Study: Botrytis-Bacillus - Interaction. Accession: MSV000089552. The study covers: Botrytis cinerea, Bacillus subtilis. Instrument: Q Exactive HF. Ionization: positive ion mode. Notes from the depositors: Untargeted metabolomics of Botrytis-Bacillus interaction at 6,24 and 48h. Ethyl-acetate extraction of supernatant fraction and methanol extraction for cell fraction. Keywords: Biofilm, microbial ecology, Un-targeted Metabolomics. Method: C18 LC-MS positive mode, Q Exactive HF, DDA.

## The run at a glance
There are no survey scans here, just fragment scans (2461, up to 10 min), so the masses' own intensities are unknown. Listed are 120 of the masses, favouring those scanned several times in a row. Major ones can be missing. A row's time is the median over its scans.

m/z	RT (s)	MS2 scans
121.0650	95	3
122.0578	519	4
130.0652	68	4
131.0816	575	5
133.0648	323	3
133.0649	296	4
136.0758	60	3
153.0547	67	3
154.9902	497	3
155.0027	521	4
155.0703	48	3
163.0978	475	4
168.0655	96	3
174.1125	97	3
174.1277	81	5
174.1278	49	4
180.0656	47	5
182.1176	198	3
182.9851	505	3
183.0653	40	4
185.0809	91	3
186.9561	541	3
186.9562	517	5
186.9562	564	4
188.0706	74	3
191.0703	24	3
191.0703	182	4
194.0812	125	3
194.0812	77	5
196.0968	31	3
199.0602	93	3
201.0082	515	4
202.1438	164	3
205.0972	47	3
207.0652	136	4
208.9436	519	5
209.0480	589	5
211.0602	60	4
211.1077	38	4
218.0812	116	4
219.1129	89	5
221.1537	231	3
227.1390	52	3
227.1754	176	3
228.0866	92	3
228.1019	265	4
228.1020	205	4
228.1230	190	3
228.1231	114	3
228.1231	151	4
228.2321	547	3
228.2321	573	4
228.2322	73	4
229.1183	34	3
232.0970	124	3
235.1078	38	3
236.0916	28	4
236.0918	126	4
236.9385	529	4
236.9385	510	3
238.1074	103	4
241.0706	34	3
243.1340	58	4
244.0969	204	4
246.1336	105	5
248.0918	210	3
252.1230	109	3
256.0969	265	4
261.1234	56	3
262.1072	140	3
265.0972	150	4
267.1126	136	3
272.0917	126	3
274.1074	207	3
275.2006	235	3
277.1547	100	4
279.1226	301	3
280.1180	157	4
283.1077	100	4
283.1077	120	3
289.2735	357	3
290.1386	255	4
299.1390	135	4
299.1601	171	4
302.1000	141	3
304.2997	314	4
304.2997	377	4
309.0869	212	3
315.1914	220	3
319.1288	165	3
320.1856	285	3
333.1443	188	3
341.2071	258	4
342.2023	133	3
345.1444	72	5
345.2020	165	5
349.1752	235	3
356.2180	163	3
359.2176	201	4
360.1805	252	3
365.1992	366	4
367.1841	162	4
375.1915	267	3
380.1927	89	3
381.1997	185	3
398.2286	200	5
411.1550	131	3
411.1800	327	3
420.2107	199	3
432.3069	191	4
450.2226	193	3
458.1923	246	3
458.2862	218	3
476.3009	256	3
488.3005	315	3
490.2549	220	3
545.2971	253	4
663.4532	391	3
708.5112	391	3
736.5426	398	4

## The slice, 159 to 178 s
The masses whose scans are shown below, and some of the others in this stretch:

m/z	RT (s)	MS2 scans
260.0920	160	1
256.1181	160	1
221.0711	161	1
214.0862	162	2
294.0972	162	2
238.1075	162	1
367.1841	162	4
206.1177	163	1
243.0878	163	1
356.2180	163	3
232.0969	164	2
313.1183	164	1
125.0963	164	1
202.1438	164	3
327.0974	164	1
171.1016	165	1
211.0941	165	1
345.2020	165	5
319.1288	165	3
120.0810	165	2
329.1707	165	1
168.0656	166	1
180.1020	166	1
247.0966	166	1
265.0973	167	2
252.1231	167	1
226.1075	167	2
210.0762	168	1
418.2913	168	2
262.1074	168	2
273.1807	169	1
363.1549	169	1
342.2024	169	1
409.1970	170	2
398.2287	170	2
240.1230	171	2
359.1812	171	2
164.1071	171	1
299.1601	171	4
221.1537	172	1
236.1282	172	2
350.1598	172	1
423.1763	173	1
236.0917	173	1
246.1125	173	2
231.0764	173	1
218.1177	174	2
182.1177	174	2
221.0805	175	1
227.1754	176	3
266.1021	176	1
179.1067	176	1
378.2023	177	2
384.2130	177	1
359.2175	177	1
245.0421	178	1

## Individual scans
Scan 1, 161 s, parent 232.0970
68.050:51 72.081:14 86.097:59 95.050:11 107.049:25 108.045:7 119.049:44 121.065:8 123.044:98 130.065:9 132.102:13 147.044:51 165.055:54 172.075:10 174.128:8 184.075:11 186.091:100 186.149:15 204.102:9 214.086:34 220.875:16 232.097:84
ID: Composition C13H14NO3+; not identified further. Possibly formed in the source. Estimated probability 1.00.
Peak formulas, by exact mass: m/z 232.097 C13H14NO3+ (precursor) | m/z 214.086 C13H12NO2+ loss of H2O | m/z 204.102 C12H14NO2+ loss of CO | m/z 186.091 C12H12NO+ loss of CH2O2 | m/z 184.075 C12H10NO+ loss of CH4O2 | m/z 172.075 C11H10NO+ loss of C2H4O2 | m/z 165.055 C9H9O3+ loss of C4H5N | m/z 147.044 C9H7O2+ loss of C4H7NO | m/z 130.065 C9H8N+ | m/z 123.044 C7H7O2+ | m/z 121.065 C8H9O+ | m/z 119.049 C8H7O+ | m/z 108.045 C6H6NO+ | m/z 107.049 C7H7O+ | m/z 95.050 C6H7O+ | m/z 68.050 C4H6N+

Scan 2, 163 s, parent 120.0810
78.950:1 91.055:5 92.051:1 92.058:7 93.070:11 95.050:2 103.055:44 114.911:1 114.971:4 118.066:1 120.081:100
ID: Composition C8H10N+; not identified further. Estimated probability 1.00. Likely class: Organonitrogen compounds.
Peak formulas, by exact mass: m/z 120.081 C8H10N+ (precursor) | m/z 103.055 C8H7+ loss of NH3 | m/z 93.070 C7H9+ loss of HCN | m/z 91.055 C7H7+ loss of CH3N

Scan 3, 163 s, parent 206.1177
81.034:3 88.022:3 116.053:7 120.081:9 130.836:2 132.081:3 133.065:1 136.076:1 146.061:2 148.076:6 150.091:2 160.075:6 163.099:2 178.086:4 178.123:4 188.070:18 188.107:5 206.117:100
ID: Composition C12H16NO2+; not identified further. Estimated probability 0.94.
Peak formulas, by exact mass: m/z 206.117 C12H16NO2+ (precursor) | m/z 188.107 C12H14NO+ loss of H2O | m/z 178.123 C11H16NO+ loss of CO | m/z 178.086 C10H12NO2+ loss of C2H4 | m/z 163.099 C10H13NO+• | m/z 160.075 C10H10NO+ loss of C2H6O | m/z 150.091 C9H12NO+ loss of C3H4O | m/z 148.076 C9H10NO+ loss of C3H6O | m/z 146.061 C9H8NO+ loss of C3H8O | m/z 136.076 C8H10NO+ loss of C4H6O | m/z 133.065 C9H9O+ loss of C3H7NO | m/z 132.081 C9H10N+ loss of C3H6O2 | m/z 120.081 C8H10N+ loss of C4H6O2 | m/z 81.034 C5H5O+

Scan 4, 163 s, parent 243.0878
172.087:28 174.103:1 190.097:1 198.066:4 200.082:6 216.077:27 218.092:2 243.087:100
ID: Neutral formula C12H10N4O2 ([M+H]+); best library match lumichrome, SMILES Cc1cc2nc3nc(O)nc(O)c3nc2cc1C. Class: Pteridines and derivatives.
Peak formulas, by exact mass: m/z 243.087 C12H11N4O2+ (precursor) | m/z 216.077 C11H10N3O2+ loss of HCN | m/z 200.082 C11H10N3O+ loss of HNCO | m/z 198.066 C11H8N3O+ loss of CH3NO | m/z 172.087 C10H10N3+ loss of C2HNO2

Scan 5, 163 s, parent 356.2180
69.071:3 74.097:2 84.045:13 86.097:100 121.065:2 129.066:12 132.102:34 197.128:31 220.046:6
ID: Composition C17H30N3O5+; not identified further. Estimated probability 1.00.
Peak formulas, by exact mass: m/z 197.128 C10H17N2O2+ | m/z 132.102 C6H14NO2+ | m/z 129.066 C5H9N2O2+ | m/z 86.097 C5H12N+ | m/z 84.045 C4H6NO+

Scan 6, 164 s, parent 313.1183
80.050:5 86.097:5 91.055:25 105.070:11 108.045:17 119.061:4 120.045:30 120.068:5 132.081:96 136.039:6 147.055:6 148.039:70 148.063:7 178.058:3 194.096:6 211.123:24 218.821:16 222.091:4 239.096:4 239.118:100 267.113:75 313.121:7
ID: Ion C17H17N2O4+, likely [M+H]+ of C17H16N2O4; structure open. Estimated probability 0.87.
Peak formulas, by exact mass: m/z 313.121 C17H17N2O4+ (precursor) | m/z 267.113 C16H15N2O2+ loss of CH2O2 | m/z 239.118 C15H15N2O+ loss of C2H2O3 | m/z 211.123 C14H15N2+ | m/z 194.096 C14H12N+ | m/z 148.039 C8H6NO2+ | m/z 147.055 C8H7N2O+ | m/z 136.039 C7H6NO2+ | m/z 132.081 C9H10N+ | m/z 120.045 C7H6NO+ | m/z 119.061 C7H7N2+ | m/z 108.045 C6H6NO+ | m/z 105.070 C8H9+ | m/z 91.055 C7H7+ | m/z 80.050 C5H6N+

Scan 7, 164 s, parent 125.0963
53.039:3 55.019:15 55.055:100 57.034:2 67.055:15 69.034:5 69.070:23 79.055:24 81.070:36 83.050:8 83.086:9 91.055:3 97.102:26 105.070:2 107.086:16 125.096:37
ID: Ion C8H13O+, likely [M+H]+ of C8H12O; structure open. Estimated probability 0.78.
Peak formulas, by exact mass: m/z 125.096 C8H13O+ (precursor) | m/z 107.086 C8H11+ loss of H2O | m/z 97.102 C7H13+ loss of CO | m/z 83.086 C6H11+ loss of C2H2O | m/z 83.050 C5H7O+ loss of C3H6 | m/z 81.070 C6H9+ loss of C2H4O | m/z 79.055 C6H7+ loss of C2H6O | m/z 69.070 C5H9+ loss of C3H4O | m/z 69.034 C4H5O+ loss of C4H8 | m/z 67.055 C5H7+ loss of C3H6O | m/z 55.055 C4H7+ loss of C4H6O | m/z 55.019 C3H3O+ loss of C5H10

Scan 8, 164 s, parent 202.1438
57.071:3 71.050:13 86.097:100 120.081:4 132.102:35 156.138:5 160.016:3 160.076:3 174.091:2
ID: Ion C10H20NO3+, likely [M+H]+ of C10H19NO3; structure open. Estimated probability 0.98. Likely class: Carboxylic acids and derivatives.
Peak formulas, by exact mass: m/z 156.138 C9H18NO+ loss of CH2O2 | m/z 132.102 C6H14NO2+ loss of C4H6O | m/z 86.097 C5H12N+ | m/z 71.050 C4H7O+

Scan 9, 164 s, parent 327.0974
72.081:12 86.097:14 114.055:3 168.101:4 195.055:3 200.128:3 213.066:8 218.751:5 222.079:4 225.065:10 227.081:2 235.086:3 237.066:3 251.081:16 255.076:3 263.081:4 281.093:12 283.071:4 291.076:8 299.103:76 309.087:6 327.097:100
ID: Ion C17H15N2O5+, likely [M+H]+ of C17H14N2O5; structure open. Estimated probability 0.85.
Peak formulas, by exact mass: m/z 327.097 C17H15N2O5+ (precursor) | m/z 309.087 C17H13N2O4+ loss of H2O | m/z 299.103 C16H15N2O4+ loss of CO | m/z 281.093 C16H13N2O3+ loss of CH2O2 | m/z 263.081 C16H11N2O2+ loss of CH2O2 + H2O | m/z 255.076 C14H11N2O3+ loss of C3H4O2 | m/z 251.081 C15H11N2O2+ loss of C2H4O3 | m/z 237.066 C14H9N2O2+ loss of C3H6O3 | m/z 225.065 C13H9N2O2+ | m/z 213.066 C12H9N2O2+ | m/z 195.055 C12H7N2O+ | m/z 114.055 C5H8NO2+

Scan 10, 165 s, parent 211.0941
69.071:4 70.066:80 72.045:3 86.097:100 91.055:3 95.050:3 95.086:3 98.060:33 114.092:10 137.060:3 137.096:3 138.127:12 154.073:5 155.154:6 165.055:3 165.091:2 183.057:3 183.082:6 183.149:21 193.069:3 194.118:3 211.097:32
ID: Low-mass fragments fit 70.066 C4H8N+.

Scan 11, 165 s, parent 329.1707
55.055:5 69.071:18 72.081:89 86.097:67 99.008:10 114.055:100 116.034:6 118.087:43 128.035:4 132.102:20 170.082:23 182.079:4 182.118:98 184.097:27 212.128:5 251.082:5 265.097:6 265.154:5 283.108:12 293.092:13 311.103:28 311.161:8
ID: Ion C15H25N2O6+, likely [M+H]+ of C15H24N2O6; structure open. Estimated probability 0.96. Likely class: Carboxylic acids and derivatives.
Peak formulas, by exact mass: m/z 311.161 C15H23N2O5+ loss of H2O | m/z 265.154 C14H21N2O3+ loss of CH2O2 + H2O | m/z 212.128 C11H18NO3+ | m/z 184.097 C9H14NO3+ | m/z 182.118 C10H16NO2+ | m/z 170.082 C8H12NO3+ | m/z 132.102 C6H14NO2+ | m/z 128.035 C5H6NO3+ | m/z 118.087 C5H12NO2+ | m/z 116.034 C4H6NO3+ | m/z 114.055 C5H8NO2+ | m/z 99.008 C4H3O3+ | m/z 86.097 C5H12N+ | m/z 72.081 C4H10N+ | m/z 69.071 C5H9+ | m/z 55.055 C4H7+

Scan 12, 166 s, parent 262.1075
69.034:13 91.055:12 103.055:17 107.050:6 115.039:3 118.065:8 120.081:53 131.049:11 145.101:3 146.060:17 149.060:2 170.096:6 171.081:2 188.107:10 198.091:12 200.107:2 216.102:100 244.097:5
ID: Composition C14H16NO4+; not identified further. Estimated probability 1.00. Likely class: Carboxylic acids and derivatives.
Peak formulas, by exact mass: m/z 244.097 C14H14NO3+ loss of H2O | m/z 216.102 C13H14NO2+ loss of CH2O2 | m/z 198.091 C13H12NO+ loss of CH2O2 + H2O | m/z 188.107 C12H14NO+ loss of C2H2O3 | m/z 170.096 C12H12N+ loss of C2H4O4 | m/z 146.060 C9H8NO+ | m/z 131.049 C9H7O+ | m/z 120.081 C8H10N+ | m/z 118.065 C8H8N+ | m/z 107.050 C7H7O+ | m/z 103.055 C8H7+ | m/z 91.055 C7H7+ | m/z 69.034 C4H5O+
Chance of each structure for C14H15NO4 [M+H]+: 16% CC1CC(=O)N(C(Cc2ccccc2)C(=O)O)C1=O | 84% something else

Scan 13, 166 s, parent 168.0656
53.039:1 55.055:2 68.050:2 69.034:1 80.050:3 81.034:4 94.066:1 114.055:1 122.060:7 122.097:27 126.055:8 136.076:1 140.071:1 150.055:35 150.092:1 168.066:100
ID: Composition C8H10NO3+; not identified further. Estimated probability 1.00.
Peak formulas, by exact mass: m/z 168.066 C8H10NO3+ (precursor) | m/z 150.055 C8H8NO2+ loss of H2O | m/z 126.055 C6H8NO2+ loss of C2H2O | m/z 122.060 C7H8NO+ loss of CH2O2 | m/z 81.034 C5H5O+ loss of C3H5NO2 | m/z 80.050 C5H6N+ loss of C3H4O3 | m/z 68.050 C4H6N+ | m/z 55.055 C4H7+

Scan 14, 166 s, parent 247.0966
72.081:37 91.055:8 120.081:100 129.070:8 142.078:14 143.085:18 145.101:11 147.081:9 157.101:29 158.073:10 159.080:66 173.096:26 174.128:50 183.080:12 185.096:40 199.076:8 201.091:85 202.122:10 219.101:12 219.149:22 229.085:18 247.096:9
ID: Precursor loses H2O to 229.085, CO to 219.101, CH2O2 to 201.091, C2H2O3 to 173.096. Low-mass fragments fit 173.096 C12H13O+, 159.080 C11H11O+, 157.101 C12H13+, 145.101 C11H13+, 143.085 C11H11+, 129.070 C10H9+, 91.055 C7H7+, 72.081 C4H10N+.

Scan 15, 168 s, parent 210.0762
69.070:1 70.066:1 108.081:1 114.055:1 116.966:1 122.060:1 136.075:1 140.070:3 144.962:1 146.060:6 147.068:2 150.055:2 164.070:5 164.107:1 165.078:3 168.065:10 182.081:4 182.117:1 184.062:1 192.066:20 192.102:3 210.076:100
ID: Ion C10H12NO4+, likely [M+H]+ of C10H11NO4; structure open. Estimated probability 0.85.
Peak formulas, by exact mass: m/z 210.076 C10H12NO4+ (precursor) | m/z 192.066 C10H10NO3+ loss of H2O | m/z 182.081 C9H12NO3+ loss of CO | m/z 168.065 C8H10NO3+ loss of C2H2O | m/z 165.078 C9H11NO2+• | m/z 164.070 C9H10NO2+ loss of CH2O2 | m/z 150.055 C8H8NO2+ loss of C2H4O2 | m/z 147.068 C9H9NO+• | m/z 146.060 C9H8NO+ loss of CH2O2 + H2O | m/z 140.070 C7H10NO2+ loss of C3H2O2 | m/z 136.075 C8H10NO+ loss of C2H2O3 | m/z 122.060 C7H8NO+ loss of C3H4O3 | m/z 114.055 C5H8NO2+ loss of C5H4O2 | m/z 108.081 C7H10N+ | m/z 70.066 C4H8N+ | m/z 69.070 C5H9+

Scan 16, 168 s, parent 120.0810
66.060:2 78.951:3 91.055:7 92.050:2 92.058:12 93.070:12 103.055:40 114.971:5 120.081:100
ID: Composition C8H10N+; not identified further. Estimated probability 1.00.
Peak formulas, by exact mass: m/z 120.081 C8H10N+ (precursor) | m/z 103.055 C8H7+ loss of NH3 | m/z 93.070 C7H9+ loss of HCN | m/z 92.050 C6H6N+ loss of C2H4 | m/z 91.055 C7H7+ loss of CH3N

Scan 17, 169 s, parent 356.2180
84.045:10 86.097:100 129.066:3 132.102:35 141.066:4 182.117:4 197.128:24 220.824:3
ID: Composition C17H30N3O5+; not identified further. Estimated probability 1.00.
Peak formulas, by exact mass: m/z 197.128 C10H17N2O2+ | m/z 182.117 C10H16NO2+ | m/z 132.102 C6H14NO2+ | m/z 86.097 C5H12N+ | m/z 84.045 C4H6NO+

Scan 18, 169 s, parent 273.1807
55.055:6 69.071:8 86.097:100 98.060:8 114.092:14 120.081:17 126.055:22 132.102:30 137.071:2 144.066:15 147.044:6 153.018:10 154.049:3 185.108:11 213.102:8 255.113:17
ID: Ion C13H25N2O4+, likely [M+H]+ of C13H24N2O4; structure open. Estimated probability 0.70. Likely class: Carboxylic acids and derivatives.
Peak formulas, by exact mass: m/z 185.108 C12H13N2+ | m/z 147.044 C9H7O2+ | m/z 144.066 C6H10NO3+ | m/z 132.102 C6H14NO2+ | m/z 126.055 C6H8NO2+ | m/z 120.081 C8H10N+ | m/z 114.092 C6H12NO+ | m/z 98.060 C5H8NO+ | m/z 86.097 C5H12N+ | m/z 69.071 C5H9+ | m/z 55.055 C4H7+

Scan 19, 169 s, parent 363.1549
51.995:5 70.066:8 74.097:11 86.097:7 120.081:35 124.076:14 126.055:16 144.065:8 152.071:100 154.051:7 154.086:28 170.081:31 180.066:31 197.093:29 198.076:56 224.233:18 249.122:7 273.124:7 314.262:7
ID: Ranked ion formulas (unconfirmed): C18H23N2O6+, score 0.85. The first would be C18H22N2O6 as [M+H]+. Assuming C18H23N2O6+: fragment formulas: 273.124 C15H17N2O3+, 198.076 C9H12NO4+, 197.093 C9H13N2O3+, 180.066 C9H10NO3+, 170.081 C8H12NO3+, 154.086 C8H12NO2+, 152.071 C8H10NO2+, 144.065 C6H10NO3+, 126.055 C6H8NO2+, 124.076 C7H10NO+, 120.081 C8H10N+, 86.097 C5H12N+, 74.097 C4H12N+, 70.066 C4H8N+.

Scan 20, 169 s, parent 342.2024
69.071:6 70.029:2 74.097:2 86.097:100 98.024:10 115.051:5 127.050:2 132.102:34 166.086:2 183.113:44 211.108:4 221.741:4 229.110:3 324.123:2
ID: Ion C16H28N3O5+, likely [M+H]+ of C16H27N3O5; structure open. Estimated probability 0.78.
Peak formulas, by exact mass: m/z 211.108 C10H15N2O3+ | m/z 183.113 C9H15N2O2+ | m/z 132.102 C6H14NO2+ | m/z 115.051 C4H7N2O2+ | m/z 98.024 C4H4NO2+ | m/z 86.097 C5H12N+ | m/z 69.071 C5H9+
Chance of each structure for C16H27N3O5 [M+H]+: 9% CC(C)CC(NC(=O)C(NC(=O)C1CCC(=O)N1)C(C)C)C(=O)O (in silico) | 4% CCC(C)C(NC(=O)C(NC(=O)C1CCC(=O)N1)C(C)C)C(=O)O (in silico) | 87% something else

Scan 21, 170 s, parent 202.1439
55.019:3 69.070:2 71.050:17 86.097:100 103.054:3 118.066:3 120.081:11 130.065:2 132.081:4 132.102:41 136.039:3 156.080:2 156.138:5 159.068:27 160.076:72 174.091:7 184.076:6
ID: Ion C10H20NO3+, likely [M+H]+ of C10H19NO3; structure open. Estimated probability 0.94. Likely class: Carboxylic acids and derivatives.
Peak formulas, by exact mass: m/z 156.138 C9H18NO+ loss of CH2O2 | m/z 132.102 C6H14NO2+ loss of C4H6O | m/z 132.081 C9H10N+ | m/z 120.081 C8H10N+ | m/z 86.097 C5H12N+ | m/z 71.050 C4H7O+
Chance of each structure for C10H19NO3 [M+H]+: 36% C4:0 N-Acyl Leucine, CCCC(=O)NC(CC(C)C)C(=O)O | 14% N-butyryl-isoleucine, CCCC(=O)NC(C(=O)O)C(C)CC | 8% 3-methyl-2-(2-methylpropanoylamino)pentanoic acid, CCC(C)C(NC(=O)C(C)C)C(=O)O | 42% something else

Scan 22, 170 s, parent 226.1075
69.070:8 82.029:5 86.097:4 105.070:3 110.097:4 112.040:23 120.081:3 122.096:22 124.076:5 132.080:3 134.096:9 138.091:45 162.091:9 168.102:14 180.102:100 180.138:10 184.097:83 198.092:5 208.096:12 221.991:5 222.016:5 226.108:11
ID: Ion C11H16NO4+, likely [M+H]+ of C11H15NO4; structure open. Estimated probability 0.96. Likely class: Carboxylic acids and derivatives.
Peak formulas, by exact mass: m/z 226.108 C11H16NO4+ (precursor) | m/z 208.096 C11H14NO3+ loss of H2O | m/z 184.097 C9H14NO3+ loss of C2H2O | m/z 180.102 C10H14NO2+ loss of CH2O2 | m/z 168.102 C9H14NO2+ loss of C2H2O2 | m/z 162.091 C10H12NO+ loss of CH2O2 + H2O | m/z 138.091 C8H12NO+ loss of C3H4O3 | m/z 134.096 C9H12N+ loss of C2H4O4 | m/z 124.076 C7H10NO+ | m/z 122.096 C8H12N+ | m/z 112.040 C5H6NO2+ | m/z 86.097 C5H12N+ | m/z 82.029 C4H4NO+ | m/z 69.070 C5H9+

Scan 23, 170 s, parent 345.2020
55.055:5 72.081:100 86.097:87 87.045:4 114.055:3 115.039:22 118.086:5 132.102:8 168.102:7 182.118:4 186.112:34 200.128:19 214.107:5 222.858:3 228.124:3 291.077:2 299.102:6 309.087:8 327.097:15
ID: Ion C16H29N2O6+, likely [M+H]+ of C16H28N2O6; structure open. Estimated probability 1.00. Likely class: Carboxylic acids and derivatives.
Peak formulas, by exact mass: m/z 200.128 C10H18NO3+ | m/z 186.112 C9H16NO3+ | m/z 168.102 C9H14NO2+ | m/z 132.102 C6H14NO2+ | m/z 118.086 C5H12NO2+ | m/z 115.039 C5H7O3+ | m/z 86.097 C5H12N+ | m/z 72.081 C4H10N+ | m/z 55.055 C4H7+

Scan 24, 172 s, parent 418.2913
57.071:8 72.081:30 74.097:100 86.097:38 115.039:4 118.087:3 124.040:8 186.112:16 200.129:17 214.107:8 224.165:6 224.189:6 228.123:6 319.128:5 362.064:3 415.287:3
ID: Ion C20H40N3O6+, likely [M+NH4]+ of C20H36N2O6; structure open. Estimated probability 0.75.
Peak formulas, by exact mass: m/z 228.123 C11H18NO4+ | m/z 224.165 C13H22NO2+ | m/z 214.107 C10H16NO4+ | m/z 200.129 C10H18NO3+ | m/z 186.112 C9H16NO3+ | m/z 124.040 C6H6NO2+ | m/z 86.097 C5H12N+ | m/z 74.097 C4H12N+ | m/z 72.081 C4H10N+ | m/z 57.071 C4H9+

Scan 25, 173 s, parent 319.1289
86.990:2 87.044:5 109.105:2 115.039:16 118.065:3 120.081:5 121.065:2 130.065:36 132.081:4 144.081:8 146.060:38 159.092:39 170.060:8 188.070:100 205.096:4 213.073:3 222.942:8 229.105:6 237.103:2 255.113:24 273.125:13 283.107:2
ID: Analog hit: 3-hydroxypropionyl tryptophan | O=C(CCO)NC(Cc1c[nH]c2ccccc12)C(=O)O | [M+H]+ | delta +42.0106 | +C2H2O. Likely C16H18N2O5, observed as [M+H]+. The formula is firmer than the structure.
Peak formulas, by exact mass: m/z 255.113 C15H15N2O2+ loss of CH2O2 + H2O | m/z 188.070 C11H10NO2+ | m/z 170.060 C11H8NO+ | m/z 159.092 C10H11N2+ | m/z 146.060 C9H8NO+ | m/z 144.081 C10H10N+ | m/z 132.081 C9H10N+ | m/z 130.065 C9H8N+ | m/z 118.065 C8H8N+ | m/z 115.039 C5H7O3+

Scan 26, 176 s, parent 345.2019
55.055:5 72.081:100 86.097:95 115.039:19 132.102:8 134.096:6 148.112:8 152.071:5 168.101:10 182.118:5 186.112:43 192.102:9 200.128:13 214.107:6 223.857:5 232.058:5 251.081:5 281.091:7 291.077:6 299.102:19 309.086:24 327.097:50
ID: Ion C16H29N2O6+, likely [M+H]+ of C16H28N2O6; structure open. Estimated probability 0.98. Likely class: Carboxylic acids and derivatives.
Peak formulas, by exact mass: m/z 214.107 C10H16NO4+ | m/z 200.128 C10H18NO3+ | m/z 186.112 C9H16NO3+ | m/z 182.118 C10H16NO2+ | m/z 168.101 C9H14NO2+ | m/z 152.071 C8H10NO2+ | m/z 148.112 C10H14N+ | m/z 134.096 C9H12N+ | m/z 132.102 C6H14NO2+ | m/z 115.039 C5H7O3+ | m/z 86.097 C5H12N+ | m/z 72.081 C4H10N+ | m/z 55.055 C4H7+

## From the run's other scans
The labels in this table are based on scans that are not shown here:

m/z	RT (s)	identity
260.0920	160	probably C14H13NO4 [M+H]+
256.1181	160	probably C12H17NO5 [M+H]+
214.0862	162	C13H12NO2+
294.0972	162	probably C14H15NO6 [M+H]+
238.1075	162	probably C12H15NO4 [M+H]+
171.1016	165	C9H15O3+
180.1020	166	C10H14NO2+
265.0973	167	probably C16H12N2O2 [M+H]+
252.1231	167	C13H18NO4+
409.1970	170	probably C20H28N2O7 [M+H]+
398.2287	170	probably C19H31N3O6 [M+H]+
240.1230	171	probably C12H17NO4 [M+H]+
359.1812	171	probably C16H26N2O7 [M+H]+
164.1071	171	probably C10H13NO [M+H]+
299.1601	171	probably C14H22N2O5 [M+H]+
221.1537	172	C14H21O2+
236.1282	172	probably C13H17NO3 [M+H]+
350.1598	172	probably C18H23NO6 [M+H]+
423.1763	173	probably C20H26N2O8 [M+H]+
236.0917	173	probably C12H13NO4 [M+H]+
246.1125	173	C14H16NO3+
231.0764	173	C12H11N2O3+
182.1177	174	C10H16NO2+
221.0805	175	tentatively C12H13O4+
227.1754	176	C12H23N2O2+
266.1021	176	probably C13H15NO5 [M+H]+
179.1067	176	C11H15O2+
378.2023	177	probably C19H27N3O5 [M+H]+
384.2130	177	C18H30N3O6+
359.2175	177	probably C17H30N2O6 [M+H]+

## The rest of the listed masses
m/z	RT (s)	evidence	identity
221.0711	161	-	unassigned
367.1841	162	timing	probably [M+Na]+ of the molecule that gives 345.2020 (C16H28N2O6)
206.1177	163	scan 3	C12H16NO2+
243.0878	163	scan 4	putatively lumichrome, C12H10N4O2 [M+H]+
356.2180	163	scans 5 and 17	C17H30N3O5+
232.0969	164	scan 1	C13H14NO3+
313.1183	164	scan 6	probably C17H16N2O4 [M+H]+
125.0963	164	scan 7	probably C8H12O [M+H]+
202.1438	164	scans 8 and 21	probably C10H19NO3 [M+H]+
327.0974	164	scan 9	probably C17H14N2O5 [M+H]+
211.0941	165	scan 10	unassigned
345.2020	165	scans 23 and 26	probably C16H28N2O6 [M+H]+
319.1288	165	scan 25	probably C16H18N2O5 [M+H]+
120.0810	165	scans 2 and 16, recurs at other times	C8H10N+ (perhaps background, or a peak's tail)
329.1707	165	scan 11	probably C15H24N2O6 [M+H]+
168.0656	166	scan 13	C8H10NO3+
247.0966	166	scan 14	unassigned
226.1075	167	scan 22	probably C11H15NO4 [M+H]+
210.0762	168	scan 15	probably C10H11NO4 [M+H]+
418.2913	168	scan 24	probably C20H36N2O6 [M+NH4]+
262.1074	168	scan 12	C14H16NO4+
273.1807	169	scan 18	probably C13H24N2O4 [M+H]+
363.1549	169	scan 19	unassigned
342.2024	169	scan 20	probably C16H27N3O5 [M+H]+
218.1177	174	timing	probably [M+H-H2O]+ of the molecule that gives 236.1282 (C13H17NO3)
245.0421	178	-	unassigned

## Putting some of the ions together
- At 165 s, 2 masses probably come from one molecule, C16H28N2O6: 345.2020 [M+H]+ and 367.1841 [M+Na]+.
- At 172 s, 2 masses probably come from one molecule, C13H17NO3: 236.1282 [M+H]+ and 218.1177 [M+H-H2O]+.